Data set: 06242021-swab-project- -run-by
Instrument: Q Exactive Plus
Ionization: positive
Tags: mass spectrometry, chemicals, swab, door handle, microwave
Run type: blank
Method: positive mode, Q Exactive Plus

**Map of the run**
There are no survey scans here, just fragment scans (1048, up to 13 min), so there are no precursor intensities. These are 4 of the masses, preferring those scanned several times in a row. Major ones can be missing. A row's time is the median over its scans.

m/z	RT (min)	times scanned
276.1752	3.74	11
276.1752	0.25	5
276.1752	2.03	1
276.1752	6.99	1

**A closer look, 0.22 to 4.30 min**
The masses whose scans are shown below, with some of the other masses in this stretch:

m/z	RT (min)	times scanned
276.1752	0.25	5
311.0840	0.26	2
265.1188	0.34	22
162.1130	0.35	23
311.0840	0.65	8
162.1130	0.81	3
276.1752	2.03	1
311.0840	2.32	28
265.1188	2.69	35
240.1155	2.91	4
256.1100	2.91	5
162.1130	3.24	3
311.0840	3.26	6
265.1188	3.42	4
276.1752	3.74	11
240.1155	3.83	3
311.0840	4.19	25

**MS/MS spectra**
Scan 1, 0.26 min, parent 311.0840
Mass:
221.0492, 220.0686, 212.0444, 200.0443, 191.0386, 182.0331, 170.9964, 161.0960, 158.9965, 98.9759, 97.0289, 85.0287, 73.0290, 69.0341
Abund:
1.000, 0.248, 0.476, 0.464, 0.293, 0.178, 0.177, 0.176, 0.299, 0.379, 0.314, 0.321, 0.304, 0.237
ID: Probably not a sample metabolite as such: calcium adduct ion, CaC10H23O6S+. (p = 0.70)

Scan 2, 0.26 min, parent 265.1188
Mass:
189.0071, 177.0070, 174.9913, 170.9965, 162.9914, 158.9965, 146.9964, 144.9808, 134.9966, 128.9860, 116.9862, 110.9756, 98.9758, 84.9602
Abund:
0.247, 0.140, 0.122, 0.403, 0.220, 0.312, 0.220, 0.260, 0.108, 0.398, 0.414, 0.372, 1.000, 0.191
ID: Probably not a sample metabolite as such: calcium adduct ion, CaC7H21N4O4+. (p = 0.87)

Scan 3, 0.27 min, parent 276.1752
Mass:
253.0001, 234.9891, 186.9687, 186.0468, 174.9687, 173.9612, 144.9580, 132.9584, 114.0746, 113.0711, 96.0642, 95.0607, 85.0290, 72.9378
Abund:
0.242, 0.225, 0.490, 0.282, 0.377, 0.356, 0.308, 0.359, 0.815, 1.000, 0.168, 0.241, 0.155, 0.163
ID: Best ion formula, uncertain: C20H22N+. This spectrum alone may not be enough to confirm it. Some main peaks are unassigned, so the spectrum may be mixed.

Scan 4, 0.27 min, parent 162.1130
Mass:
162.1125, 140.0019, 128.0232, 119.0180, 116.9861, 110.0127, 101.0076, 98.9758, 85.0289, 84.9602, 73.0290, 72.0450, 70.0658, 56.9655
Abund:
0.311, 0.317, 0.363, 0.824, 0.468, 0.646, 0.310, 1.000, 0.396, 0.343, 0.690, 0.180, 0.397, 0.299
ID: Ion formula C7H16NO3+; adduct and structure open. Some main peaks are unassigned, so the spectrum may be mixed.

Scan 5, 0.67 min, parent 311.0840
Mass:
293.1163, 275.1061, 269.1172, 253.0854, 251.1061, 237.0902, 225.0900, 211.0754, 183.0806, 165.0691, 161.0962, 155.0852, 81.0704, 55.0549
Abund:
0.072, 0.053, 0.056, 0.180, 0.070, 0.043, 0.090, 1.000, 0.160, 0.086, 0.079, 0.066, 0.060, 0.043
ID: Probably not a sample metabolite as such: calcium adduct ion, CaC16H17NO3+. (p = 0.56)

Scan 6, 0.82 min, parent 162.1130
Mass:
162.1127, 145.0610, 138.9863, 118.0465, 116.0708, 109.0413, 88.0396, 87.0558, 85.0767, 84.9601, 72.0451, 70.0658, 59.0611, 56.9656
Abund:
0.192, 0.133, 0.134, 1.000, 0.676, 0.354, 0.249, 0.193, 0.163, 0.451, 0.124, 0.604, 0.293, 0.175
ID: Ion formula C7H16NO3+; adduct and structure open. Some main peaks are unassigned, so the spectrum may be mixed.

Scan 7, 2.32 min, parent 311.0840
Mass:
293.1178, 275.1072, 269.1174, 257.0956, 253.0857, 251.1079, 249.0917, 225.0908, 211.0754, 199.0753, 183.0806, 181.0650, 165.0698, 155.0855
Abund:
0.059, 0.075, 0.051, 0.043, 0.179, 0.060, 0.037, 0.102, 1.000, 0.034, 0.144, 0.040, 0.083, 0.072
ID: Probably not a sample metabolite as such: calcium adduct ion, CaC16H17NO3+. (p = 0.56)

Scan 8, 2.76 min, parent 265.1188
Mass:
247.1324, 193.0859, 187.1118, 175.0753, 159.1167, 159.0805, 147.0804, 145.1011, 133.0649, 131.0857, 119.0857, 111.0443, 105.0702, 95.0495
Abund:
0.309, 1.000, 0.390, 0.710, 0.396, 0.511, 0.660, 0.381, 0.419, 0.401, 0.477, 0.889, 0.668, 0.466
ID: Ion formula C13H17N2O4+; adduct and structure open. This scan alone may not settle the call. (p = 0.91).
Peak formulas, by exact mass:
m/z 193.0859 C11H13O3+ (C2H4N2O lost)
m/z 175.0753 C11H11O2+ (C2H6N2O2 lost)
m/z 159.1167 C12H15+ (CH2N2O4 lost)
m/z 159.0805 C11H11O+ (C2H6N2O3 lost)
m/z 147.0804 C10H11O+ (C3H6N2O3 lost)
m/z 145.1011 C11H13+ (C2H4N2O4 lost)
m/z 133.0649 C9H9O+ (C4H8N2O3 lost)
m/z 131.0857 C10H11+ (C3H6N2O4 lost)
m/z 119.0857 C9H11+ (C4H6N2O4 lost)
m/z 111.0443 C6H7O2+ (C7H10N2O2 lost)
m/z 105.0702 C8H9+ (C5H8N2O4 lost)
m/z 95.0495 C6H7O+ (C7H10N2O3 lost)

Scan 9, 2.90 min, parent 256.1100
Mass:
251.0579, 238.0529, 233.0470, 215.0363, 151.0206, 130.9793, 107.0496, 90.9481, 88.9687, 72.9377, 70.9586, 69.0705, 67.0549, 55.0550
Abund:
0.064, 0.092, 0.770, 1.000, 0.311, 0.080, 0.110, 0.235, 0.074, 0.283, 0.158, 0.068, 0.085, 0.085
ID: Probably not a sample metabolite as such: iron adduct ion, FeC10H25O2Na+. (p = 0.64)

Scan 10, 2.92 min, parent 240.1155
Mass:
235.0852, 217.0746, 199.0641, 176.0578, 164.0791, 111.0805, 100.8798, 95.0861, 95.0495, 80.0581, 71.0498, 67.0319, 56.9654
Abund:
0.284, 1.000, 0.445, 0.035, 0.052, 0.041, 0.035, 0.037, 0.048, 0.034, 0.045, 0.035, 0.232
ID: Reads as metal adduct ion. (p = 0.68)

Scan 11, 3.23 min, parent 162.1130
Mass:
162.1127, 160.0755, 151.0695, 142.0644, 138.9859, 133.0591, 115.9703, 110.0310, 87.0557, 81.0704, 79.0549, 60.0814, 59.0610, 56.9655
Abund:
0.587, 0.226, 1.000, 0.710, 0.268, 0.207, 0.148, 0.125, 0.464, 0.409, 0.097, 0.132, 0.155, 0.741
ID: Best ion formula, uncertain: C7H16NO3+. Some main peaks are unassigned, so the spectrum may be mixed.

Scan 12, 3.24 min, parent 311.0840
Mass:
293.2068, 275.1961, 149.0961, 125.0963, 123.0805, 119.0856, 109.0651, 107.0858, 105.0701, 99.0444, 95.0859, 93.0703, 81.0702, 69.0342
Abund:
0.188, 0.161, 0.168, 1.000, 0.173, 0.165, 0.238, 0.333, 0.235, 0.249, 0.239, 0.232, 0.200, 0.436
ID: Small ions: 119.0856 C9H11+, 109.0651 C7H9O+, 107.0858 C8H11+, 105.0701 C8H9+, 99.0444 C5H7O2+, 95.0859 C7H11+, 93.0703 C7H9+, 81.0702 C6H9+. Formula: undetermined. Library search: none.

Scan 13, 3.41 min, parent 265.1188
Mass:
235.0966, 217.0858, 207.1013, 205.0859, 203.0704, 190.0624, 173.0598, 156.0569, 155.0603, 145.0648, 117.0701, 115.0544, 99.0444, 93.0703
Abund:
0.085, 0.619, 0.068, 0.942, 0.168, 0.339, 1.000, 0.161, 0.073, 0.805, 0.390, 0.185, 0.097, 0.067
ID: C13H17N2O4+; most likely C13H16N2O4 as [M+H]+. No structure assigned. (p = 0.76).
Peak formulas, by exact mass:
m/z 207.1013 C12H15O3+ (CH2N2O lost)
m/z 205.0859 C12H13O3+ (CH4N2O lost)
m/z 203.0704 C12H11O3+ (CH6N2O lost)
m/z 190.0624 C11H10O3+•
m/z 173.0598 C11H9O2+ (C2H8N2O2 lost)
m/z 156.0569 C11H8O+•
m/z 155.0603 C10H7N2+
m/z 145.0648 C10H9O+ (C3H8N2O3 lost)
m/z 117.0701 C9H9+ (C4H8N2O4 lost)
m/z 115.0544 C9H7+ (C4H10N2O4 lost)
m/z 99.0444 C5H7O2+ (C8H10N2O2 lost)
m/z 93.0703 C7H9+ (C6H8N2O4 lost)

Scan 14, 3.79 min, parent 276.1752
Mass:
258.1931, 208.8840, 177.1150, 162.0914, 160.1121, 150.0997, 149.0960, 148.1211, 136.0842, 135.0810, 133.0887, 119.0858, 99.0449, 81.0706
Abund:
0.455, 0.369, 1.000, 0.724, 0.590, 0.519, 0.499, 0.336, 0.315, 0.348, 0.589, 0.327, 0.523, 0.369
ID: Ion formula C20H22N+; adduct and structure open. This scan alone may not settle the call.

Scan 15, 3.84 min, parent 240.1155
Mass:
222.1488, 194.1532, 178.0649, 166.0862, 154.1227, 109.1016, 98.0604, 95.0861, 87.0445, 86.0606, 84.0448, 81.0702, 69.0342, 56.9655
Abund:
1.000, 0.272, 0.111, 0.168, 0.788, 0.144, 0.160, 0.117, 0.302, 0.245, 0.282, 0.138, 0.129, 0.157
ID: Small ions: 154.1227 C9H16NO+, 109.1016 C8H13+, 98.0604 C5H8NO+, 95.0861 C7H11+, 84.0448 C4H6NO+, 81.0702 C6H9+. Formula: undetermined. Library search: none.

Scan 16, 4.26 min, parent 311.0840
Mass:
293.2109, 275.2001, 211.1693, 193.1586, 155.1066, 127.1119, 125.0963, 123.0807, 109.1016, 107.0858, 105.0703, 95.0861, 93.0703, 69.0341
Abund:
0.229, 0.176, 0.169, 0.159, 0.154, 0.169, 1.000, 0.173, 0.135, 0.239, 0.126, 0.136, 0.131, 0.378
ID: Small ions: 109.1016 C8H13+, 107.0858 C8H11+, 105.0703 C8H9+, 93.0703 C7H9+. Formula: undetermined. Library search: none.

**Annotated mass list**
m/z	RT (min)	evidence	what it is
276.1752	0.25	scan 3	tentatively C20H22N+ (the spectrum may be mixed)
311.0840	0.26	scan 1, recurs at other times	probably a calcium adduct ion (perhaps background, or a peak's tail)
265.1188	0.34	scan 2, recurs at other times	probably a calcium adduct ion (perhaps background, or a peak's tail)
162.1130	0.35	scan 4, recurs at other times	probably C7H16NO3+ (the spectrum may be mixed) (perhaps background, or a peak's tail)
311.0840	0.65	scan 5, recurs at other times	probably a calcium adduct ion (perhaps background, or a peak's tail)
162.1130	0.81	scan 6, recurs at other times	probably C7H16NO3+ (the spectrum may be mixed) (perhaps background, or a peak's tail)
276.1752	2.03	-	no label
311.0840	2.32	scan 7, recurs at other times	probably a calcium adduct ion (perhaps background, or a peak's tail)
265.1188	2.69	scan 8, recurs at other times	probably C13H17N2O4+ (perhaps background, or a peak's tail)
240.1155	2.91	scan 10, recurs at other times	probably a metal adduct ion (perhaps background, or a peak's tail)
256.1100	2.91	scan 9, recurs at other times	probably an iron adduct ion (perhaps background, or a peak's tail)
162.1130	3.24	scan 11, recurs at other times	tentatively C7H16NO3+ (the spectrum may be mixed) (perhaps background, or a peak's tail)
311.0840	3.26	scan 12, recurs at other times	no label (perhaps background, or a peak's tail)
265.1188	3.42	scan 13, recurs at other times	probably C13H16N2O4 [M+H]+ (perhaps background, or a peak's tail)
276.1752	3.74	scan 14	probably C20H22N+
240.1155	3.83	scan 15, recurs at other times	no label (perhaps background, or a peak's tail)
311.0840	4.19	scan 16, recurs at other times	no label (perhaps background, or a peak's tail)